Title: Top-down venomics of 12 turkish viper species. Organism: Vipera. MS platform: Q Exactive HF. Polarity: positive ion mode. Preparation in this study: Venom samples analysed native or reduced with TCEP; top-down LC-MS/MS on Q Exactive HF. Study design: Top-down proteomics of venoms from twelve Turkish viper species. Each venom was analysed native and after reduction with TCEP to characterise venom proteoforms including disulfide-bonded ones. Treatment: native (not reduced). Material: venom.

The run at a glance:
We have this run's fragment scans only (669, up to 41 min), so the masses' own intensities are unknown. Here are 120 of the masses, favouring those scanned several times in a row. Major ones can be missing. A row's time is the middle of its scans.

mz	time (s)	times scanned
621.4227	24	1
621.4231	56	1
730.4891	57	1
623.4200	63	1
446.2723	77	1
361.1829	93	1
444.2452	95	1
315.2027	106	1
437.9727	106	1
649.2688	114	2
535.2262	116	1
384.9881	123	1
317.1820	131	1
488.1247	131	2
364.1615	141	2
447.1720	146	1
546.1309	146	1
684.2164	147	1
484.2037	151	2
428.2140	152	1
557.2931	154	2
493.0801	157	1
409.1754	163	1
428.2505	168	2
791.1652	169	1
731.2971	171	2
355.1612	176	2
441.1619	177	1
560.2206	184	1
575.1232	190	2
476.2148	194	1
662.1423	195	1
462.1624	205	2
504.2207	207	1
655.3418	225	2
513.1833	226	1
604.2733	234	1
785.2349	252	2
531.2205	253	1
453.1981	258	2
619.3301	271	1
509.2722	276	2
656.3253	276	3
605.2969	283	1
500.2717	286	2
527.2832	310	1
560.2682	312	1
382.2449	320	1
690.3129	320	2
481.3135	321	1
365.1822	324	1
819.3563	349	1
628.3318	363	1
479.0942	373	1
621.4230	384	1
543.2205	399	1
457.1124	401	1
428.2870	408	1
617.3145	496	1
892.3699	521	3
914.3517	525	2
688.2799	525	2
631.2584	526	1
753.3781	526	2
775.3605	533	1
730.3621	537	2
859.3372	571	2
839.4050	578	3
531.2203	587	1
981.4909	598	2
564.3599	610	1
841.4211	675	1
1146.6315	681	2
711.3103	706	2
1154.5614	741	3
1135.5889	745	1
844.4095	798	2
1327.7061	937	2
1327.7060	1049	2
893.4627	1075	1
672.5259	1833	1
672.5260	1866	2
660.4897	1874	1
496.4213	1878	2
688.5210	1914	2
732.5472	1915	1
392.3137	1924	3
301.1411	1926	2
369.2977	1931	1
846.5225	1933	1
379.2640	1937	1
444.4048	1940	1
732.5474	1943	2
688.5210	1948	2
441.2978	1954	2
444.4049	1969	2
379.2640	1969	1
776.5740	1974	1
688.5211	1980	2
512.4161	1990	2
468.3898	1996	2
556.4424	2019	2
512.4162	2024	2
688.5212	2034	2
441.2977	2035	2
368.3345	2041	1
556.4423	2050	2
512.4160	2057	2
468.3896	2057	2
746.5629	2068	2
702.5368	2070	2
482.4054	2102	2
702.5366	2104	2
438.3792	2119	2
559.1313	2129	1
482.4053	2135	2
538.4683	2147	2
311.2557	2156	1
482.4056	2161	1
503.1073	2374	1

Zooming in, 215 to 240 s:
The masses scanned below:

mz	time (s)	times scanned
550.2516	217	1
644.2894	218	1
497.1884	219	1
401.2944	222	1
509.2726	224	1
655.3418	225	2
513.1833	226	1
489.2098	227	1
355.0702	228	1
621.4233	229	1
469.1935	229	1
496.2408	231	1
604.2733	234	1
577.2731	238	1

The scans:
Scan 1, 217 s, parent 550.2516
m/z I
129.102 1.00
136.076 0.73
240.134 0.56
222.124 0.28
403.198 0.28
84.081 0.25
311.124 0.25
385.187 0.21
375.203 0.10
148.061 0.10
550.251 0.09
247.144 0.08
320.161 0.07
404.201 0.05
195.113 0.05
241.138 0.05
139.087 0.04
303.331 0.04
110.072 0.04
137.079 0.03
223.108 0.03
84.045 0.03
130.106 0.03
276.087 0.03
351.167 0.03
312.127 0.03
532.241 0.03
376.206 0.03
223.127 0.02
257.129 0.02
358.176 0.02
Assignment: Ion formula probably C25H36N5O9+.
Annotated peaks: m/z 550.251 C25H36N5O9+ precursor | m/z 320.161 C16H22N3O4+ | m/z 311.124 C14H19N2O6+ | m/z 247.144 C14H19N2O2+ | m/z 240.134 C11H18N3O3+ | m/z 222.124 C11H16N3O2+ | m/z 195.113 C10H15N2O2+ | m/z 148.061 C5H10NO4+ | m/z 139.087 C7H11N2O+ | m/z 136.076 C8H10NO+ | m/z 129.102 C6H13N2O+ | m/z 110.072 C5H8N3+ | m/z 84.081 C5H10N+

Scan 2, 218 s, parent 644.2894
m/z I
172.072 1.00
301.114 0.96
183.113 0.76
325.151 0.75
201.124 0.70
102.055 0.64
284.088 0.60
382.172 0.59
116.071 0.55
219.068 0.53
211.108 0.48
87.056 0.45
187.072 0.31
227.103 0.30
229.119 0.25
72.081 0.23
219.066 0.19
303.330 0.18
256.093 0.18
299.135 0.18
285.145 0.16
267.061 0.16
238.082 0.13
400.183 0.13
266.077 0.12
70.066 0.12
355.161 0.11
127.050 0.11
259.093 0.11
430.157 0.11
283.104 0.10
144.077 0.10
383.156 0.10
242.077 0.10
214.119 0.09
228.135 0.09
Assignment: Small ions: 172.072 C6H10N3O3+, 144.077 C5H10N3O2+, 127.050 C5H7N2O2+, 116.071 C5H10NO2+, 102.055 C4H8NO2+, 87.056 C3H7N2O+, 72.081 C4H10N+, 70.066 C4H8N+.

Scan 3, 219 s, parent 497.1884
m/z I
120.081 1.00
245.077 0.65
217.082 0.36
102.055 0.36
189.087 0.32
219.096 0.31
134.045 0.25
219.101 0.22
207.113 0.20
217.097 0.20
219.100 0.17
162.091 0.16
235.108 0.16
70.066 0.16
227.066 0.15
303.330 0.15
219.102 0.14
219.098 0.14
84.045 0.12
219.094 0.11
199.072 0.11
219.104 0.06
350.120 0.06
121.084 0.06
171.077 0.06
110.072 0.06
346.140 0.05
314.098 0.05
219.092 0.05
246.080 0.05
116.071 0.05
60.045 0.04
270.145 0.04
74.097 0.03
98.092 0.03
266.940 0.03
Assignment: Ion formula probably C21H29N4O10+.
Annotated peaks: m/z 350.120 C12H20N3O9+ | m/z 346.140 C17H20N3O5+ | m/z 314.098 C12H16N3O7+ | m/z 270.145 C12H20N3O4+ | m/z 245.077 C9H13N2O6+ | m/z 235.108 C12H15N2O3+ | m/z 227.066 C9H11N2O5+ | m/z 219.102 C13H15O3+ | m/z 219.101 C13H15O3+ | m/z 219.100 C11H13N3O2+• | m/z 219.098 C8H15N2O5+ | m/z 219.092 C15H11N2+ | m/z 217.097 C12H13N2O2+ | m/z 217.082 C8H13N2O5+ | m/z 207.113 C11H15N2O2+ | m/z 199.072 C8H11N2O4+ | m/z 189.087 C7H13N2O4+ | m/z 171.077 C7H11N2O3+ | m/z 162.091 C10H12NO+ | m/z 134.045 C4H8NO4+ | m/z 120.081 C8H10N+ | m/z 116.071 C5H10NO2+ | m/z 110.072 C5H8N3+ | m/z 102.055 C4H8NO2+ | m/z 84.045 C4H6NO+ | m/z 70.066 C4H8N+ | m/z 60.045 C2H6NO+

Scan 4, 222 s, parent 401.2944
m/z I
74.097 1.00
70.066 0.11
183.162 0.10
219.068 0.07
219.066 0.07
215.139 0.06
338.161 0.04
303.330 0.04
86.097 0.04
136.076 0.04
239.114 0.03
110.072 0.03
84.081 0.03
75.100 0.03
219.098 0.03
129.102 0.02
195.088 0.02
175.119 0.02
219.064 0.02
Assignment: Candidate ion formulas, none certain: C28H37N2+ 0.13. Small ions: 74.097 C4H12N+, 70.066 C4H8N+.

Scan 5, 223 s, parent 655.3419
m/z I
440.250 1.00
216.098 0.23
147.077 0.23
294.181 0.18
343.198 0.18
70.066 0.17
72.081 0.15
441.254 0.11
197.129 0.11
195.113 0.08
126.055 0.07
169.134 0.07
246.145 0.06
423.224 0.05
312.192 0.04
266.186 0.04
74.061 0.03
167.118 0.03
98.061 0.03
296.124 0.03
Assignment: C28H47N8O10+; most likely C28H46N8O10 as [M+H]+. No structure assigned. Likely class: Polypeptides.
Annotated peaks: m/z 312.192 C15H26N3O4+ | m/z 294.181 C15H24N3O3+ | m/z 246.145 C10H20N3O4+ | m/z 216.098 C8H14N3O4+ | m/z 197.129 C10H17N2O2+ | m/z 195.113 C10H15N2O2+ | m/z 169.134 C9H17N2O+ | m/z 147.077 C5H11N2O3+ | m/z 126.055 C6H8NO2+ | m/z 72.081 C4H10N+ | m/z 70.066 C4H8N+

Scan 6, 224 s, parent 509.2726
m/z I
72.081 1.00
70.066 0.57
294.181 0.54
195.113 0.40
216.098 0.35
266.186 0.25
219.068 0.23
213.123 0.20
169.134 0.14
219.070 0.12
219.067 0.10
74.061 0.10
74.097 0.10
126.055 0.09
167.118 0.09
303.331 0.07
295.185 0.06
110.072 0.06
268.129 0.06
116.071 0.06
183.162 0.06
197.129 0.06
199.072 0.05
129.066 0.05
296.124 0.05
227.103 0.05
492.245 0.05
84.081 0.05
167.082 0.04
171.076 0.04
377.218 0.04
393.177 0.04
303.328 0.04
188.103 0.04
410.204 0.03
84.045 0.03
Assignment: C23H37N6O7+; most likely C23H36N6O7 as [M+H]+. No structure assigned. Likely class: Carboxylic acids and derivatives.
Annotated peaks: m/z 492.245 C23H34N5O7+ (loss of NH3) | m/z 296.124 C13H18N3O5+ | m/z 294.181 C15H24N3O3+ | m/z 268.129 C12H18N3O4+ | m/z 266.186 C14H24N3O2+ | m/z 227.103 C10H15N2O4+ | m/z 216.098 C8H14N3O4+ | m/z 213.123 C10H17N2O3+ | m/z 199.072 C8H11N2O4+ | m/z 197.129 C10H17N2O2+ | m/z 195.113 C10H15N2O2+ | m/z 171.076 C7H11N2O3+ | m/z 169.134 C9H17N2O+ | m/z 167.118 C9H15N2O+ | m/z 167.082 C8H11N2O2+ | m/z 129.066 C5H9N2O2+ | m/z 126.055 C6H8NO2+ | m/z 116.071 C5H10NO2+ | m/z 110.072 C5H8N3+ | m/z 84.081 C5H10N+ | m/z 74.097 C4H12N+ | m/z 74.061 C3H8NO+ | m/z 72.081 C4H10N+ | m/z 70.066 C4H8N+

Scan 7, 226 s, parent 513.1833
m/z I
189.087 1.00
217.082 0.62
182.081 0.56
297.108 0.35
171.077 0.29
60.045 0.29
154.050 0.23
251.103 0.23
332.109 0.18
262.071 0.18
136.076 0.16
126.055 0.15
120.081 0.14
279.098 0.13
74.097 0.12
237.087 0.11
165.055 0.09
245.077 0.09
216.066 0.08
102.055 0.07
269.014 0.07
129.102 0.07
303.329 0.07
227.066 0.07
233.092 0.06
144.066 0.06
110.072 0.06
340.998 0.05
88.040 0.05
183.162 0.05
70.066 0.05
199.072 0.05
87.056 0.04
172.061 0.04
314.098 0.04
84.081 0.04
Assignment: Ion formula probably C21H29N4O11+. Likely class: Polypeptides.
Ranked candidates for C21H28N4O11 [M+H]+: NC(CO)C(=O)NC(CCC(=O)O)C(=O)NC(CC(=O)O)C(=O)NC(Cc1ccc(O)cc1)C(=O)O (in silico): 0.05 | CC(O)C(NC(=O)C(N)CC(=O)O)C(=O)NC(CC(=O)O)C(=O)NC(Cc1ccc(O)cc1)C(=O)O (in silico): 0.05 | not listed: 0.90
Annotated peaks: m/z 332.109 C12H18N3O8+ | m/z 297.108 C13H17N2O6+ | m/z 279.098 C13H15N2O5+ | m/z 269.014 C7H9O11+ | m/z 262.071 C13H12NO5+ | m/z 251.103 C12H15N2O4+ | m/z 245.077 C9H13N2O6+ | m/z 237.087 C11H13N2O4+ | m/z 233.092 C12H13N2O3+ | m/z 227.066 C9H11N2O5+ | m/z 217.082 C8H13N2O5+ | m/z 216.066 C12H10NO3+ | m/z 199.072 C8H11N2O4+ | m/z 189.087 C7H13N2O4+ | m/z 182.081 C9H12NO3+ | m/z 172.061 C7H10NO4+ | m/z 171.077 C7H11N2O3+ | m/z 165.055 C9H9O3+ | m/z 154.050 C7H8NO3+ | m/z 144.066 C6H10NO3+ | m/z 136.076 C8H10NO+ | m/z 129.102 C6H13N2O+ | m/z 126.055 C6H8NO2+ | m/z 120.081 C8H10N+ | m/z 110.072 C5H8N3+ | m/z 102.055 C4H8NO2+ | m/z 88.040 C3H6NO2+ | m/z 87.056 C3H7N2O+ | m/z 74.097 C4H12N+ | m/z 70.066 C4H8N+ | m/z 60.045 C2H6NO+

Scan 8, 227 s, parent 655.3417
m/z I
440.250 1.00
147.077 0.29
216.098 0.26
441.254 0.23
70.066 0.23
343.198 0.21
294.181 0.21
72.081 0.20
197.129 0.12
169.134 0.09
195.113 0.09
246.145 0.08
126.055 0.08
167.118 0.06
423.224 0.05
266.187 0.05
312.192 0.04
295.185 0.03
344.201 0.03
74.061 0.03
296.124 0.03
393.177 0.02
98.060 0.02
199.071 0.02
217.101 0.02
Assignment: C28H47N8O10+; most likely C28H46N8O10 as [M+H]+. No structure assigned. Likely class: Polypeptides.
Annotated peaks: m/z 294.181 C15H24N3O3+ | m/z 266.187 C14H24N3O2+ | m/z 246.145 C10H20N3O4+ | m/z 216.098 C8H14N3O4+ | m/z 197.129 C10H17N2O2+ | m/z 195.113 C10H15N2O2+ | m/z 169.134 C9H17N2O+ | m/z 167.118 C9H15N2O+ | m/z 147.077 C5H11N2O3+ | m/z 126.055 C6H8NO2+ | m/z 72.081 C4H10N+ | m/z 70.066 C4H8N+

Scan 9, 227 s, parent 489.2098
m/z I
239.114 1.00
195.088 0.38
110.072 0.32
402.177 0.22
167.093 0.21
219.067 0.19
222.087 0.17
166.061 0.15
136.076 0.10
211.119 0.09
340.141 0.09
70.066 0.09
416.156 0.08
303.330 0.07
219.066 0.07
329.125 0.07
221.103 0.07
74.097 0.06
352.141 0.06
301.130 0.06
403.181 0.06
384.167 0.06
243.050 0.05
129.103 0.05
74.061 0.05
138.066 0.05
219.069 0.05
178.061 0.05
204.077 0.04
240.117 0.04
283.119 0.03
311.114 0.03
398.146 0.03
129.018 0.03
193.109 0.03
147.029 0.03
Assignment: Ion formula probably C22H29N6O7+.
Annotated peaks: m/z 416.156 C19H22N5O6+ (loss of C3H7NO) | m/z 402.177 C19H24N5O5+ (loss of C3H5NO2) | m/z 384.167 C19H22N5O4+ | m/z 329.125 C16H17N4O4+ | m/z 243.050 C10H11O7+ | m/z 222.087 C10H12N3O3+ | m/z 219.067 C13H7N4+ | m/z 219.066 C12H11O4+ | m/z 211.119 C9H15N4O2+ | m/z 204.077 C10H10N3O2+ | m/z 195.088 C8H11N4O2+ | m/z 178.061 C8H8N3O2+ | m/z 167.093 C7H11N4O+ | m/z 166.061 C7H8N3O2+ | m/z 138.066 C6H8N3O+ | m/z 136.076 C8H10NO+ | m/z 129.103 C6H13N2O+ | m/z 110.072 C5H8N3+ | m/z 74.097 C4H12N+ | m/z 74.061 C3H8NO+ | m/z 70.066 C4H8N+

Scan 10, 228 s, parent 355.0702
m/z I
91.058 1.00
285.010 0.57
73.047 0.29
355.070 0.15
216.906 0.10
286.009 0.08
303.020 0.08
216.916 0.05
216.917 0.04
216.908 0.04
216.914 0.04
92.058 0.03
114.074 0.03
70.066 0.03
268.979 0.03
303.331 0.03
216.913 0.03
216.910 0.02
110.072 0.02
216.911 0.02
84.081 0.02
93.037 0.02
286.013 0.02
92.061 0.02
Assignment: Likely siloxane background ion.

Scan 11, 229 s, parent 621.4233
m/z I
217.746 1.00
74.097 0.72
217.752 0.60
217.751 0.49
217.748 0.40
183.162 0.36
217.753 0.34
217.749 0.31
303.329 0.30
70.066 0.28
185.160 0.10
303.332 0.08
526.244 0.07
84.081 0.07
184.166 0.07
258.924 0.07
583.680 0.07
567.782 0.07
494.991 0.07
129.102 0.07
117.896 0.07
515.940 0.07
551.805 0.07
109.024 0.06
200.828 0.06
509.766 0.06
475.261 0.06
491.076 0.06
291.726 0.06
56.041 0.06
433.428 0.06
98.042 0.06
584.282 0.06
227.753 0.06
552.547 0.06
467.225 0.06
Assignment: Small ions: 129.102 C6H13N2O+, 84.081 C5H10N+, 74.097 C4H12N+.

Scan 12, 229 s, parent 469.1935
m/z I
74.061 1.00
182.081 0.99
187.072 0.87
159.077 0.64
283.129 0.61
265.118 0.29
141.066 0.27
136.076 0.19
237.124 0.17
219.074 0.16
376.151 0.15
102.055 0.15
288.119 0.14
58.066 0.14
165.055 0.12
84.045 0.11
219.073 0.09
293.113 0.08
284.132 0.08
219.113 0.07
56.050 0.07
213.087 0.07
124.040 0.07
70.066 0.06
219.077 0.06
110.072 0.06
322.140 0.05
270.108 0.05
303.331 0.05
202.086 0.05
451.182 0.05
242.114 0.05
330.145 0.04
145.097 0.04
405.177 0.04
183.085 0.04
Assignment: C20H29N4O9+; most likely C20H28N4O9 as [M+H]+. No structure assigned. Likely class: Polypeptides.
Annotated peaks: m/z 451.182 C20H27N4O8+ (loss of H2O) | m/z 405.177 C19H25N4O6+ (loss of CH2O2 + H2O) | m/z 376.151 C18H22N3O6+ (loss of C2H7NO3) | m/z 330.145 C17H20N3O4+ | m/z 322.140 C15H20N3O5+ | m/z 293.113 C14H17N2O5+ | m/z 288.119 C11H18N3O6+ | m/z 283.129 C13H19N2O5+ | m/z 270.108 C11H16N3O5+ | m/z 265.118 C13H17N2O4+ | m/z 242.114 C10H16N3O4+ | m/z 237.124 C12H17N2O3+ | m/z 219.113 C12H15N2O2+ | m/z 219.077 C11H11N2O3+ | m/z 219.073 C6H11N4O5+ | m/z 213.087 C9H13N2O4+ | m/z 202.086 C12H12NO2+ | m/z 187.072 C7H11N2O4+ | m/z 182.081 C9H12NO3+ | m/z 165.055 C9H9O3+ | m/z 159.077 C6H11N2O3+ | m/z 145.097 C6H13N2O2+ | m/z 141.066 C6H9N2O2+ | m/z 136.076 C8H10NO+ | m/z 124.040 C6H6NO2+ | m/z 110.072 C5H8N3+ | m/z 102.055 C4H8NO2+ | m/z 84.045 C4H6NO+ | m/z 74.061 C3H8NO+ | m/z 70.066 C4H8N+ | m/z 58.066 C3H8N+ | m/z 56.050 C3H6N+

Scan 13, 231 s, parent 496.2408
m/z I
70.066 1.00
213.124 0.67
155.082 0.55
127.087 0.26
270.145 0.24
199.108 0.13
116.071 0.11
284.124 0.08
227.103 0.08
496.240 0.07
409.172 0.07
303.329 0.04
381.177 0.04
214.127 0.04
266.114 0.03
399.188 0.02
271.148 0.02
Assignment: C22H34N5O8+; most likely C22H33N5O8 as [M+H]+. No structure assigned. Likely class: Polypeptides.
Ranked candidates for C22H33N5O8 [M+H]+: O=C(O)CCC(NC(=O)C1CCCN1)C(=O)N1CCCC1C(=O)NCC(=O)N1CCCC1C(=O)O (in silico): 0.07 | O=C(O)CCC(NC(=O)C1CCCN1)C(=O)NCC(=O)N1CCCC1C(=O)N1CCCC1C(=O)O (in silico): 0.04 | not listed: 0.89
Annotated peaks: m/z 496.240 C22H34N5O8+ precursor | m/z 409.172 C18H25N4O7+ (loss of C4H9NO) | m/z 381.177 C17H25N4O6+ | m/z 284.124 C12H18N3O5+ | m/z 270.145 C12H20N3O4+ | m/z 227.103 C10H15N2O4+ | m/z 213.124 C10H17N2O3+ | m/z 199.108 C9H15N2O3+ | m/z 155.082 C7H11N2O2+ | m/z 127.087 C6H11N2O+ | m/z 116.071 C5H10NO2+ | m/z 70.066 C4H8N+

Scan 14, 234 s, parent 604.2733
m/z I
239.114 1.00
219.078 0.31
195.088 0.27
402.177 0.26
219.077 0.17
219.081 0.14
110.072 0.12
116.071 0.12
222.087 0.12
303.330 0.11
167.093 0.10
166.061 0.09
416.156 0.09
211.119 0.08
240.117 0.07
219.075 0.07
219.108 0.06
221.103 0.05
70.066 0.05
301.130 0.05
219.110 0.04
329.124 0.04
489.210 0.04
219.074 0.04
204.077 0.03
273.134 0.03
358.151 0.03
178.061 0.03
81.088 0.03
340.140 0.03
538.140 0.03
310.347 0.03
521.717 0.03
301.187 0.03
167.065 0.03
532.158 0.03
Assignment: Small ions: 167.093 C7H11N4O+, 116.071 C5H10NO2+, 110.072 C5H8N3+.

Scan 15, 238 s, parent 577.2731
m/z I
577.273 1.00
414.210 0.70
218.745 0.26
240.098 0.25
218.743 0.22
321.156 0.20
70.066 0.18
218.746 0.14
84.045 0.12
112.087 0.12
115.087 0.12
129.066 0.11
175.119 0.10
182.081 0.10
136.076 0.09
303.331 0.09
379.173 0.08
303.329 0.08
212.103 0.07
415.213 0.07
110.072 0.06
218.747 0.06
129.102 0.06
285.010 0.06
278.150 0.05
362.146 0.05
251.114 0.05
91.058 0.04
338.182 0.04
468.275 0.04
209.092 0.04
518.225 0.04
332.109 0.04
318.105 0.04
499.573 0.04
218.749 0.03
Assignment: Ion formula probably C25H37N8O8+.
Annotated peaks: m/z 577.273 C25H37N8O8+ precursor | m/z 518.225 C24H32N5O8+ (loss of CH5N3) | m/z 414.210 C16H28N7O6+ | m/z 379.173 C16H23N6O5+ | m/z 362.146 C16H20N5O5+ | m/z 332.109 C12H18N3O8+ | m/z 318.105 C10H16N5O7+ | m/z 278.150 C14H20N3O3+ | m/z 251.114 C11H15N4O3+ | m/z 240.098 C10H14N3O4+ | m/z 212.103 C9H14N3O3+ | m/z 209.092 C10H13N2O3+ | m/z 182.081 C9H12NO3+ | m/z 175.119 C6H15N4O2+ | m/z 136.076 C8H10NO+ | m/z 129.102 C6H13N2O+ | m/z 129.066 C5H9N2O2+ | m/z 115.087 C5H11N2O+ | m/z 112.087 C5H10N3+ | m/z 110.072 C5H8N3+ | m/z 84.045 C4H6NO+ | m/z 70.066 C4H8N+

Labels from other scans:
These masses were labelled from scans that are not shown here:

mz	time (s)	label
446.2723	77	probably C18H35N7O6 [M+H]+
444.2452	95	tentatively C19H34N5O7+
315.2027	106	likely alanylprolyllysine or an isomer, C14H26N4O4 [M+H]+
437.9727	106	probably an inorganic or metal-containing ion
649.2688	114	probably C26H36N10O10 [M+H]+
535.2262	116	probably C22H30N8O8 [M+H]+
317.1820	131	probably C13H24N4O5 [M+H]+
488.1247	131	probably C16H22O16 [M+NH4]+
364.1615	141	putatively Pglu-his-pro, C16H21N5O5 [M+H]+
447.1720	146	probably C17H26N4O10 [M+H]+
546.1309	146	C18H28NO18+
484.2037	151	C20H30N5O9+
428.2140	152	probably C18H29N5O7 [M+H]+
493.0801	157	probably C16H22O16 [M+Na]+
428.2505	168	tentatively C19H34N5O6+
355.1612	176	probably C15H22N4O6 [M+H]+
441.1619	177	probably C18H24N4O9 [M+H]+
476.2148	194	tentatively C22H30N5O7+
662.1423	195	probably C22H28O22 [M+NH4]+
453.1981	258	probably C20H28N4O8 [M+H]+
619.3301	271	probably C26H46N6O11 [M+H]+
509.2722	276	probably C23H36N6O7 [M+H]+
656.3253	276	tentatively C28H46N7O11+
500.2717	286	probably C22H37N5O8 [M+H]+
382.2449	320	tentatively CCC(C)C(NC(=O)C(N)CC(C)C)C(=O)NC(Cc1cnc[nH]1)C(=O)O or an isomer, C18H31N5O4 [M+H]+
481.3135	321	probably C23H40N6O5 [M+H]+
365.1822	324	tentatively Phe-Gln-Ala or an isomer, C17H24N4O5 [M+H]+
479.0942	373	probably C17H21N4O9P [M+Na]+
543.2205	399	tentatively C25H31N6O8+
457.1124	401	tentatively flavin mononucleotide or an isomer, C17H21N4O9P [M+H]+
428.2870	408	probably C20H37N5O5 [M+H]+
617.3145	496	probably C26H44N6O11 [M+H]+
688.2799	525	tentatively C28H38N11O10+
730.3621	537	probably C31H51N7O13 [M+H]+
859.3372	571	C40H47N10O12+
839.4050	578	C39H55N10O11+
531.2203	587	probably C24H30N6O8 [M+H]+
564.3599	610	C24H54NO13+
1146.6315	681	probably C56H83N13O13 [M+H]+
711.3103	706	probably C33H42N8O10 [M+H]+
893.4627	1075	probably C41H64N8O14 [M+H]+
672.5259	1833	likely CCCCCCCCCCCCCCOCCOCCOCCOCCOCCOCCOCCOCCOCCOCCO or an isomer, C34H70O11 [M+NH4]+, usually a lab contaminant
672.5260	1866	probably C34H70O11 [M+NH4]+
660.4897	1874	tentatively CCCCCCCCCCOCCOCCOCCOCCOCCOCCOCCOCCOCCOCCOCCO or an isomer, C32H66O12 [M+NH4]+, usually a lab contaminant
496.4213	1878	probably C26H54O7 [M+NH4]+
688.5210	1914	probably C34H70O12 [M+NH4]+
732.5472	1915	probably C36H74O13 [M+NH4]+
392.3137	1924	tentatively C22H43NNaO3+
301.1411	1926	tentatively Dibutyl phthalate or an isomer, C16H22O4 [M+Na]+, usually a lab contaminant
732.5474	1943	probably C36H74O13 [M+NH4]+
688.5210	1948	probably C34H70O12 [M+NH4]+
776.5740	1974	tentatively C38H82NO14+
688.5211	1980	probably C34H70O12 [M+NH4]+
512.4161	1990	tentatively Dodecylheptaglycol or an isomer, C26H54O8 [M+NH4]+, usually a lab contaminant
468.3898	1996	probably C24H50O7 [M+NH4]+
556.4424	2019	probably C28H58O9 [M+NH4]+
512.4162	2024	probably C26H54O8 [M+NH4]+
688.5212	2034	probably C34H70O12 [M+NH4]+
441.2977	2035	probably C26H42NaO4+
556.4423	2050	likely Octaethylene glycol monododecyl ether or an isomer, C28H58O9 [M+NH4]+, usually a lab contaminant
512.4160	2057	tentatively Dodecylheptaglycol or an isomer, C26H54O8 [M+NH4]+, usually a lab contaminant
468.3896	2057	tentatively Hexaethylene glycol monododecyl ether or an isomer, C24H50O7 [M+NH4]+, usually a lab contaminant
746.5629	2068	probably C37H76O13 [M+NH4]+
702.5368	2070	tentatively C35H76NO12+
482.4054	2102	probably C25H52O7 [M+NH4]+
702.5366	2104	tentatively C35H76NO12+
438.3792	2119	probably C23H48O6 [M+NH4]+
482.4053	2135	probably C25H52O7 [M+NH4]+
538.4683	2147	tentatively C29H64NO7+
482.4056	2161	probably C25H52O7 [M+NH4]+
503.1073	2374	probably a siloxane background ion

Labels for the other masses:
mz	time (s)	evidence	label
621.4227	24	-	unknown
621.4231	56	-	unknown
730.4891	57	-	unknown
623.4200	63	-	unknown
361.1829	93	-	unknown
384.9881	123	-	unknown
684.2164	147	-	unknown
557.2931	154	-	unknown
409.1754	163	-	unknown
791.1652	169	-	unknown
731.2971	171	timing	probably [2M+Na]+ of the molecule that gives 355.1612 (C15H22N4O6)
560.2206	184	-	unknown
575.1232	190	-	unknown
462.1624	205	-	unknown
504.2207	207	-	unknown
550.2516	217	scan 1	tentatively C25H36N5O9+
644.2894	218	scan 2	unknown
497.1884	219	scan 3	tentatively C21H29N4O10+
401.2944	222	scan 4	unknown
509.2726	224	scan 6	probably C23H36N6O7 [M+H]+
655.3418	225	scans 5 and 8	probably C28H46N8O10 [M+H]+
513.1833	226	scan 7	tentatively C21H29N4O11+
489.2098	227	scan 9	tentatively C22H29N6O7+
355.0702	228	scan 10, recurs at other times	probably a siloxane background ion (perhaps background, or a peak's tail)
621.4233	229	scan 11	unknown
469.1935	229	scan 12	probably C20H28N4O9 [M+H]+
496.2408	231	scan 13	probably C22H33N5O8 [M+H]+
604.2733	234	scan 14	unknown
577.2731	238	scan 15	tentatively C25H37N8O8+
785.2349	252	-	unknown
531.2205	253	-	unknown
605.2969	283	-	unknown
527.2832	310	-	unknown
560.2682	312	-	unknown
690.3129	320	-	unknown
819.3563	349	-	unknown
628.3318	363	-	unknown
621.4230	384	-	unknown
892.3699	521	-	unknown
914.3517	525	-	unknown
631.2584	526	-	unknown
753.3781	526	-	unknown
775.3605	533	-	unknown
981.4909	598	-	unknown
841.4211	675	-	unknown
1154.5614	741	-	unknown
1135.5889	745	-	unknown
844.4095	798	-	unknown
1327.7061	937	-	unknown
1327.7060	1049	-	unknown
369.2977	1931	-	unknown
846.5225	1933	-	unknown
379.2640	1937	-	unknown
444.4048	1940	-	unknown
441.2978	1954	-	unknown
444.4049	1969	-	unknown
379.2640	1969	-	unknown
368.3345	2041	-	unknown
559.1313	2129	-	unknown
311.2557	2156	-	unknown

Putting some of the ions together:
- At 176 s, 2 masses probably come from one molecule, C15H22N4O6: 355.1612 [M+H]+ and 731.2971 [2M+Na]+.